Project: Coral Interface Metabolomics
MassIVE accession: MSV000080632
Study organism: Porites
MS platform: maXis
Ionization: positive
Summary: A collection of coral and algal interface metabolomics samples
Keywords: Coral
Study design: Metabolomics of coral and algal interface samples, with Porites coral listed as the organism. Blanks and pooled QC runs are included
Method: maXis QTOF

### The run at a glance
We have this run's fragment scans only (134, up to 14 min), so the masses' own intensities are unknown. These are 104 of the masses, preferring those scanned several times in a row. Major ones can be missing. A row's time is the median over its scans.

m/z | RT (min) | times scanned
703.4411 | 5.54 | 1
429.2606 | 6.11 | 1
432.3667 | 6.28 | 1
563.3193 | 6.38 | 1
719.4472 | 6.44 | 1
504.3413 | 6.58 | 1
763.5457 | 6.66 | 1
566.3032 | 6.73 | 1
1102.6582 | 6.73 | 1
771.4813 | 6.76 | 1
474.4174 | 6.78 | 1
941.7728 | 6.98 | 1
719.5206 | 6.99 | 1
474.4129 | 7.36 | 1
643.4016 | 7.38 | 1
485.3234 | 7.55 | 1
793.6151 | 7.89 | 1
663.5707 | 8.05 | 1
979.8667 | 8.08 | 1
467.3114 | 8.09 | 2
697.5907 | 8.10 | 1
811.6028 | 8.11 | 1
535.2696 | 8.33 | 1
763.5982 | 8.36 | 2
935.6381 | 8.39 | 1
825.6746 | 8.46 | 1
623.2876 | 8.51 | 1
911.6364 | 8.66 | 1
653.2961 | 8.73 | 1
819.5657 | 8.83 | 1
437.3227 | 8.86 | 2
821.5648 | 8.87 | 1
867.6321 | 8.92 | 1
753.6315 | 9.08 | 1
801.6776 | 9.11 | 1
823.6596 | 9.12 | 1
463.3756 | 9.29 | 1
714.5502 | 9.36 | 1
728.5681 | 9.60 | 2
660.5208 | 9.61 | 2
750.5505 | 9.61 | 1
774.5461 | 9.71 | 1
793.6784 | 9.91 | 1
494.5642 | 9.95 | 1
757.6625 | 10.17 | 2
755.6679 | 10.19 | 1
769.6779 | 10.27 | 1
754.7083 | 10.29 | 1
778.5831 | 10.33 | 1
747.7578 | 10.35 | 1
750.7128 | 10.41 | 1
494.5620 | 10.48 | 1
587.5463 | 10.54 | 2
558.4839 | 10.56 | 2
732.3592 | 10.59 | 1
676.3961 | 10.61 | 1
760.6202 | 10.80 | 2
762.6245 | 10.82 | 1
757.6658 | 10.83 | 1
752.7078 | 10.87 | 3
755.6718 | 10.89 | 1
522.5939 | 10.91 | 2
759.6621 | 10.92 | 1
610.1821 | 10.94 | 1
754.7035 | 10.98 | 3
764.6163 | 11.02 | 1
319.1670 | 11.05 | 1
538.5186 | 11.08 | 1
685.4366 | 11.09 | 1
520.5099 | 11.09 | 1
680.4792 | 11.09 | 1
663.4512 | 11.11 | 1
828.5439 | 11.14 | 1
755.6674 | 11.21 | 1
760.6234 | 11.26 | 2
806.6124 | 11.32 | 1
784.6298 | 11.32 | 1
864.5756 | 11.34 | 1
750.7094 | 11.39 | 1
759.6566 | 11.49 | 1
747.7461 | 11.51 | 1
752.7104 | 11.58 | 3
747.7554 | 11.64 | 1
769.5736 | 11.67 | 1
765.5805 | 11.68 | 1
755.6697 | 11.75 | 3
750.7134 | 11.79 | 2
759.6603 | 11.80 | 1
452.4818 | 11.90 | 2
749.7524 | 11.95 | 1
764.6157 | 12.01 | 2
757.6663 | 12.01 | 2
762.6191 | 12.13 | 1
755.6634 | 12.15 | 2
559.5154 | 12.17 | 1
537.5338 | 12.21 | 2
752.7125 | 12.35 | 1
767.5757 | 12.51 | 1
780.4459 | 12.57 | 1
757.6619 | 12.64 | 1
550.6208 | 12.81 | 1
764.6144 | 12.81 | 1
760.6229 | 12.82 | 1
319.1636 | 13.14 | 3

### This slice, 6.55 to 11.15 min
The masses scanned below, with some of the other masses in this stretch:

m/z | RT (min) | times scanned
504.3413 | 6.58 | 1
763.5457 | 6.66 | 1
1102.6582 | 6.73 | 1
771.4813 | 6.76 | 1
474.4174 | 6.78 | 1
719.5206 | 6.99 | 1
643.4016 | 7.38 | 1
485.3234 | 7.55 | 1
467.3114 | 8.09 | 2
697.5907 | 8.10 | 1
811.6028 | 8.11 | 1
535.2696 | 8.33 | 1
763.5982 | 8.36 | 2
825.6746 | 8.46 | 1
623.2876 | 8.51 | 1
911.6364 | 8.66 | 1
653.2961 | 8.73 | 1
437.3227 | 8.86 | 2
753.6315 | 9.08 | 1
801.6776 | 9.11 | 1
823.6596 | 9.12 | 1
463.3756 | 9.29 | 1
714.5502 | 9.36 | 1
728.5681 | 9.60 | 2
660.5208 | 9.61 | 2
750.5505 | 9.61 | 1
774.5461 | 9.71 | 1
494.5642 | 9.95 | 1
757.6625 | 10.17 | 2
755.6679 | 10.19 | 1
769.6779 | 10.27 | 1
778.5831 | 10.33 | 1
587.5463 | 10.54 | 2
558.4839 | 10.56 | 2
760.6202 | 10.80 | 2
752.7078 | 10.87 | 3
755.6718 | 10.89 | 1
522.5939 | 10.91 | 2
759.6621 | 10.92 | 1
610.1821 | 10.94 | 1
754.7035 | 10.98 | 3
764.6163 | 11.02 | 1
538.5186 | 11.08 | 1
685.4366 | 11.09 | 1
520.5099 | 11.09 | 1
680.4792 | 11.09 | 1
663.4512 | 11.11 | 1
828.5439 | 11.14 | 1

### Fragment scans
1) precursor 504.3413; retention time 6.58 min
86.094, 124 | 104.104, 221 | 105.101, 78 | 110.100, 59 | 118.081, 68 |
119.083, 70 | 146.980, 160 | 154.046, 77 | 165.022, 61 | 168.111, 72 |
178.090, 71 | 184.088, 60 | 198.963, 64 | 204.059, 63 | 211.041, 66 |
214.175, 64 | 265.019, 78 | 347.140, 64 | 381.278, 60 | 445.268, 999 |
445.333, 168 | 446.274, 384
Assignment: Tentatively the lipid LPC O-16:0 (C24H52NO6P, [M+Na]+).
Assigned peaks:
m/z 445.268 C21H43NaO6P+
m/z 381.278 C19H42O5P+

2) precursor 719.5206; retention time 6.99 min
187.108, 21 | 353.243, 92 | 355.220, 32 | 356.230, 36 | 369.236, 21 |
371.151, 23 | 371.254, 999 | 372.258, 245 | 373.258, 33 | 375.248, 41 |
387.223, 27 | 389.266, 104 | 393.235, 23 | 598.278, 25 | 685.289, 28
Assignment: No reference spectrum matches. Ranked ion formulas (unconfirmed): C41H71N2O8+ 0.11.

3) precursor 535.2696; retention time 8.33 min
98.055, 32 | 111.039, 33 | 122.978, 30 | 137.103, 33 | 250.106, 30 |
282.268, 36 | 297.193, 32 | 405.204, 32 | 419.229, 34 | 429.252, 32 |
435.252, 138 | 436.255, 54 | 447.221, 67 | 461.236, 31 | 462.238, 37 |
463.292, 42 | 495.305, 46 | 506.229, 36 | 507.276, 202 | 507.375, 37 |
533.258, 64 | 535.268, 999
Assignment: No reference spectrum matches. Formula: undetermined. Losses from the precursor: CO to 507.276.

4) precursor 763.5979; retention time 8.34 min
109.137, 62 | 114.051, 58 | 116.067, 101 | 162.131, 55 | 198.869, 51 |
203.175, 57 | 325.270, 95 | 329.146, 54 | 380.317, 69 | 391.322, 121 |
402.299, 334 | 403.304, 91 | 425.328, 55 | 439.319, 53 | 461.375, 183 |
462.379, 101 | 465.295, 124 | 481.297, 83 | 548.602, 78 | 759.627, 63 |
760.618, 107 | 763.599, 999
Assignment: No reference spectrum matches. Formula: undetermined.

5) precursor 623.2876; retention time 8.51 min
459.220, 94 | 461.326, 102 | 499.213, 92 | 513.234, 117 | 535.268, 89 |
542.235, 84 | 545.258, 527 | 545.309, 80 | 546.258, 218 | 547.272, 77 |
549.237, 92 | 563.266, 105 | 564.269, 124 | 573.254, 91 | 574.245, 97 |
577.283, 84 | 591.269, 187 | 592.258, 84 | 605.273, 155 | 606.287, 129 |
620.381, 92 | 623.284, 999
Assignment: Tentative composition C36H39N4O6+. A better scan would help confirm this.
Assigned peaks:
m/z 623.284 C36H39N4O6+ precursor
m/z 606.287 C36H38N4O5+•
m/z 605.273 C36H37N4O5+
m/z 577.283 C35H37N4O4+
m/z 563.266 C34H35N4O4+
m/z 549.237 C34H33N2O5+
m/z 547.272 C34H35N4O3+
m/z 545.258 C34H33N4O3+
m/z 499.213 C31H31O6+
Possible structures for C36H38N4O6 [M+H]+ (probability):
0.10 C=CC1=C(C)c2cc3nc(c(CC(=O)OC)c4[nH]c(cc5[nH]c(cc1n2)c(C)c5CC)c(C)c4C(=O)O)C(C=CC(=O)OC)C3C
0.09 COC(=O)CCC1=C(C)C2=NC1=CC1=NC(=CC3=NC(=Cc4[nH]c(c(=C(C)O)c4C)=C2)C(C(C)=O)=C3C)C(C)=C1CCC(=O)OC
0.05 CCC1=C(C)C(=O)NC1=Cc1[nH]c(C#CC#Cc2[nH]c(C=C3NC(=O)C(C)=C3CC)c(C)c2CCC(=O)O)c(CCC(=O)O)c1C
0.04 C=Cc1c(C)c2cc3nc(c(CC(=O)OC)c4nc(cc5[nH]c(cc1[nH]2)c(C)c5CC)C(C)=C4C(=O)OC)C(CCC(=O)O)=C3C
0.72 none of these

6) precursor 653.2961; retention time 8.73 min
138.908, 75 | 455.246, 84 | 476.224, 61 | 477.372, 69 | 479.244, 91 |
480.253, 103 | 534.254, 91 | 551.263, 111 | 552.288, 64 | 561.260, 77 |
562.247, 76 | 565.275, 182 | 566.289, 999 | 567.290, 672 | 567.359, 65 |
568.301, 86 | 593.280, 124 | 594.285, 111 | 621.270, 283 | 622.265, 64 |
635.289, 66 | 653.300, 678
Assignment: Ion C37H41N4O7+, likely [M+H]+ of C37H40N4O7; structure open. Class: Tetrapyrroles and derivatives.
Assigned peaks:
m/z 653.300 C37H41N4O7+ precursor
m/z 635.289 C37H39N4O6+
m/z 621.270 C36H37N4O6+
m/z 561.260 C32H37N2O7+
m/z 552.288 C34H38N3O4+
m/z 480.253 C32H34NO3+
Possible structures for C37H40N4O7 [M+H]+ (probability):
0.15 C=Cc1c(C)c2cc3nc(c4c5nc(cc6[nH]c(cc1[nH]2)c(C)c6CC)C(C)=C5C(=O)OC4(OC)C(=O)OC)C(CCC(=O)OC)C3C
0.05 C=Cc1c(C)c2cc3nc(c(C(=O)C(=O)OC)c4nc(cc5[nH]c(cc1[nH]2)c(C)c5CC)C(C)=C4C(=O)OC)C(CCC(=O)OC)C3C (in silico)
0.80 none of these

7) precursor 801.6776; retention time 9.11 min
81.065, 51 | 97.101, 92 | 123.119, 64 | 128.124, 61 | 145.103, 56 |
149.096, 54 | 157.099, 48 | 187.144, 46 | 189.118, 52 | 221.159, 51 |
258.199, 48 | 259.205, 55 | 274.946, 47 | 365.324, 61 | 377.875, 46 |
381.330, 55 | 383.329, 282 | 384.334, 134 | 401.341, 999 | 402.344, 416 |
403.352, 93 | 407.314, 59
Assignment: Tentative composition C54H89O4+.
Assigned peaks:
m/z 407.314 C25H43O4+
m/z 401.341 C27H45O2+
m/z 383.329 C27H43O+
m/z 259.205 C18H27O+
m/z 149.096 C10H13O+
m/z 97.101 C7H13+

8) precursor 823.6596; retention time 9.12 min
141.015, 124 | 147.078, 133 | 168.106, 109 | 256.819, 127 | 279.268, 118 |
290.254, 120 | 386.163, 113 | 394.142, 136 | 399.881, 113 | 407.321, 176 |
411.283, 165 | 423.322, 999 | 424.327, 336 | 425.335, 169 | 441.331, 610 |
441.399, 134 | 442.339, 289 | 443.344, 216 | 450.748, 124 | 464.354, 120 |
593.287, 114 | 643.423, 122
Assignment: Tentative composition C54H88NaO4+.

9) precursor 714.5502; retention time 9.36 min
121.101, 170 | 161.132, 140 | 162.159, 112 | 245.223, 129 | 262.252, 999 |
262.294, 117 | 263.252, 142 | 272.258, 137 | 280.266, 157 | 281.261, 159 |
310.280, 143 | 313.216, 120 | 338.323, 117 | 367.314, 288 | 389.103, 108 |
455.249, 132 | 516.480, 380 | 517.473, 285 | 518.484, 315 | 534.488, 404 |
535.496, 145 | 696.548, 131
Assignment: Ion C40H76NO9+, likely [M+H]+ of C40H75NO9; structure open. Class: Sphingolipids.
Assigned peaks:
m/z 534.488 C34H64NO3+
m/z 518.484 C38H62+•
m/z 516.480 C34H62NO2+
m/z 313.216 C21H29O2+
m/z 272.258 C16H34NO2+
m/z 262.252 C18H32N+
m/z 161.132 C12H17+
m/z 121.101 C9H13+

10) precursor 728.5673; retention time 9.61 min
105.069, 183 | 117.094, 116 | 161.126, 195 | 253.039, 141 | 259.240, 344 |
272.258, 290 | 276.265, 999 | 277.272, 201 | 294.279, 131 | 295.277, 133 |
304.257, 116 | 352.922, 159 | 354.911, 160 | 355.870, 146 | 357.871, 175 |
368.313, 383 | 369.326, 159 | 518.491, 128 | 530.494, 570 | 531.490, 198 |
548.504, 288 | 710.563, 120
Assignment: Tentative composition C41H78NO9+. A better scan would help confirm this.

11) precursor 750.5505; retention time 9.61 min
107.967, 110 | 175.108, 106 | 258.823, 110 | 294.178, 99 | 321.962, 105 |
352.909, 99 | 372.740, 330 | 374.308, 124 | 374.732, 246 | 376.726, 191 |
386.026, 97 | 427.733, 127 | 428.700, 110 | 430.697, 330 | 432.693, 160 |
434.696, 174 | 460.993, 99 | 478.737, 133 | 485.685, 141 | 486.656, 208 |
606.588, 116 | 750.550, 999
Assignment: Tentative composition C41H77NNaO9+. This ion alone may not settle the call. Some main peaks are unassigned, so the spectrum may be mixed.

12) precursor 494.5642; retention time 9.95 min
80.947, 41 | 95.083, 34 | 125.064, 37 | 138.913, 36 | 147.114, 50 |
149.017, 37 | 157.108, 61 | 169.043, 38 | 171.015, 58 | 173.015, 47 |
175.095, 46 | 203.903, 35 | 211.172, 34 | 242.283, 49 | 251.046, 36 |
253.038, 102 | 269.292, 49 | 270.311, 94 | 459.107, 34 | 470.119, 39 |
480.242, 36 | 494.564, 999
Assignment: Tentative composition C34H72N+. A better scan would help confirm this.

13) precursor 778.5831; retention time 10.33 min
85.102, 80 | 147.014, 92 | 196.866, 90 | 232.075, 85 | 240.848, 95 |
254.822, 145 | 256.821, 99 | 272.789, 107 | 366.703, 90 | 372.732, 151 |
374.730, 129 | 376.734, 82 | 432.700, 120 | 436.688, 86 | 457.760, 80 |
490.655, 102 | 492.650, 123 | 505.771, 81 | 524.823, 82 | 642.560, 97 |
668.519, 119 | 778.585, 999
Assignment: Tentative composition C43H81NNaO9+. This ion alone may not settle the call.

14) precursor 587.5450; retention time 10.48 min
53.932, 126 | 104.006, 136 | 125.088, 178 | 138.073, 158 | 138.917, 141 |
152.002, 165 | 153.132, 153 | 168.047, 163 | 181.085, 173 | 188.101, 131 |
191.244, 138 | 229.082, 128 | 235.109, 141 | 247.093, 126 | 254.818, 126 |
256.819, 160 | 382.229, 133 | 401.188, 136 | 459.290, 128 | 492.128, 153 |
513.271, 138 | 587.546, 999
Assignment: Tentative composition C36H72N2NaO2+. This ion alone may not settle the call. Some main peaks are unassigned, so the spectrum may be mixed.

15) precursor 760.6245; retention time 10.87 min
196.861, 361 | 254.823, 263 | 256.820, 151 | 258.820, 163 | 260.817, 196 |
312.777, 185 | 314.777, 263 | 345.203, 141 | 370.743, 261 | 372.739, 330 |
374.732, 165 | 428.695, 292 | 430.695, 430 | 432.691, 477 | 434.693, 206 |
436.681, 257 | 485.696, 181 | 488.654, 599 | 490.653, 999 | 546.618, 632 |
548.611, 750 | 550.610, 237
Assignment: Tentative composition C43H87NO7P+. A better scan would help confirm this. Some main peaks are unassigned, so the spectrum may be mixed.

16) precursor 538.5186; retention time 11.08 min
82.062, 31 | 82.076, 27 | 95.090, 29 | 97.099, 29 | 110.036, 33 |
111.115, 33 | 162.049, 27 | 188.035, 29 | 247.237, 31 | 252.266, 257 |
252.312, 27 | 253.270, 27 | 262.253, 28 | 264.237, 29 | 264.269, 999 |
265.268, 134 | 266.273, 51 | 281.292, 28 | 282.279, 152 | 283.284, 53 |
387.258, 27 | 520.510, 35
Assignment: Lipid: Cer 18:1;O2/16:0 (C34H67NO3, [M+H]+).
Assigned peaks:
m/z 282.279 C18H36NO+
m/z 264.269 C18H34N+

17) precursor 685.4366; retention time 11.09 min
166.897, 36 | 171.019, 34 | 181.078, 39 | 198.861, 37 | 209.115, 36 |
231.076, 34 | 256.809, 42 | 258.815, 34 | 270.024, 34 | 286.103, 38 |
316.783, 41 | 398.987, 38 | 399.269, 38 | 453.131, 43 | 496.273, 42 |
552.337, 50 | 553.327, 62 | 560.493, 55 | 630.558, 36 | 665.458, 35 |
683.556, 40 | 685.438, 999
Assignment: Tentative composition C42H63NaO4P+. This ion alone may not settle the call.

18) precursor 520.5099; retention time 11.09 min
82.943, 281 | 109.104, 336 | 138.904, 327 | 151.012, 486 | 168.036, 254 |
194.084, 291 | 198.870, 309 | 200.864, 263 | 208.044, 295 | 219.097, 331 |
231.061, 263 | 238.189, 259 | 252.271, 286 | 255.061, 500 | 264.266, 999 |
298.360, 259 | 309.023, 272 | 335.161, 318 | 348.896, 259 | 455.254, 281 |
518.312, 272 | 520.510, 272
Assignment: Lipid: Cer 18:1;O2/16:0 (C34H67NO3, [M+H-H2O]+). Double-bond positions are not determined.

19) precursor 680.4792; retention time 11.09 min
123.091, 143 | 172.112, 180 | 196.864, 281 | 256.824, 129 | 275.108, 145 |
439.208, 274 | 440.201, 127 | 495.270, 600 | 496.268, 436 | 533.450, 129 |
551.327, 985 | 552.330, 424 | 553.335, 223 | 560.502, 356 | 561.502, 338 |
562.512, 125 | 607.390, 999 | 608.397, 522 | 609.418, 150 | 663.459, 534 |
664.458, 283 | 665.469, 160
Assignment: Tentative composition C42H67NO4P+.

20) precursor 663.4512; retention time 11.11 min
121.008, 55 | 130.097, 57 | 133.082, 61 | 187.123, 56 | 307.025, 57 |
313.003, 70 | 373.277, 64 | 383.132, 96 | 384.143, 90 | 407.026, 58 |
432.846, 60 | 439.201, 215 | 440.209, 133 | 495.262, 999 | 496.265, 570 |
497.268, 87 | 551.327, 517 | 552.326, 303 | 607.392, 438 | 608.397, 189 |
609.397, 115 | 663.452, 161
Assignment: Likely Tris(2,4-di-tert-butylphenyl)phosphate, CC(C)(C)c1ccc(OP(=O)(Oc2ccc(C(C)(C)C)cc2C(C)(C)C)Oc2ccc(C(C)(C)C)cc2C(C)(C)C)c(C(C)(C)C)c1 (C42H63O4P, [M+H]+).

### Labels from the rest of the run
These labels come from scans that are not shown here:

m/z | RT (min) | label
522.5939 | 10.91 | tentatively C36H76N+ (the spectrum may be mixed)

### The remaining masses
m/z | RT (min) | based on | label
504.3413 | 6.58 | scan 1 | tentatively LPC O-16:0, C24H52NO6P [M+Na]+
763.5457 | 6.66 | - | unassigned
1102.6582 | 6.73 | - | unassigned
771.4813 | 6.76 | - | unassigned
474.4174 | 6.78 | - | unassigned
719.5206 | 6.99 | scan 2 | unassigned
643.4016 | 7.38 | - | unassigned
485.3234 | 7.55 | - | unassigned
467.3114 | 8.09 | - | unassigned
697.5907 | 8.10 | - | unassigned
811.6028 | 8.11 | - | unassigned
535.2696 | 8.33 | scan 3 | unassigned
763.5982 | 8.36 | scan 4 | unassigned
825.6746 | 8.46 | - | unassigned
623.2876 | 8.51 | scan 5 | tentatively C36H39N4O6+
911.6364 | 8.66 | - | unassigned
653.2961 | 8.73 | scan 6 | probably C37H40N4O7 [M+H]+
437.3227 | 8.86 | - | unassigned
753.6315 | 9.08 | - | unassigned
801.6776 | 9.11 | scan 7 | tentatively C54H89O4+
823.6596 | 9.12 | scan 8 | tentatively C54H88NaO4+
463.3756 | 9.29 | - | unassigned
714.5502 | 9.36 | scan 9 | probably C40H75NO9 [M+H]+
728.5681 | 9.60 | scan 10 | tentatively C41H78NO9+
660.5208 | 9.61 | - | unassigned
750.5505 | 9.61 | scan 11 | tentatively C41H77NNaO9+ (the spectrum may be mixed)
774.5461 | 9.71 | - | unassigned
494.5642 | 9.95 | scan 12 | tentatively C34H72N+
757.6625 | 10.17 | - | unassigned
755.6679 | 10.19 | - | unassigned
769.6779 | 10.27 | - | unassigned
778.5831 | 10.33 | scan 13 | tentatively C43H81NNaO9+
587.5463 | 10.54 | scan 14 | tentatively C36H72N2NaO2+ (the spectrum may be mixed)
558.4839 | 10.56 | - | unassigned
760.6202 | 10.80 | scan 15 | tentatively C43H87NO7P+ (the spectrum may be mixed)
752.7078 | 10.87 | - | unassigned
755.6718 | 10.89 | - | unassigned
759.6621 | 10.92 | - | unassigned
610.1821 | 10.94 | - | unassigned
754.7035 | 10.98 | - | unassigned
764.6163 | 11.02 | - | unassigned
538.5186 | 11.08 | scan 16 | Cer 18:1;O2/16:0, C34H67NO3 [M+H]+
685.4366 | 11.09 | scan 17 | tentatively C42H63NaO4P+
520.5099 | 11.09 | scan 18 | Cer 18:1;O2/16:0, C34H67NO3 [M+H-H2O]+
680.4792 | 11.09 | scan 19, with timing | probably [M+NH4]+ of the molecule that gives 663.4512 (likely Tris(2,4-di-tert-butylphenyl)phosphate), usually a lab contaminant
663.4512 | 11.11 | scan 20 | likely Tris(2,4-di-tert-butylphenyl)phosphate, C42H63O4P [M+H]+, usually a lab contaminant
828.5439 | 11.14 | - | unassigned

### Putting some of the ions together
- At 11.11 min, 2 masses probably come from one molecule, likely Tris(2,4-di-tert-butylphenyl)phosphate (C42H63O4P), usually a lab contaminant: 663.4512 [M+H]+ and 680.4792 [M+NH4]+.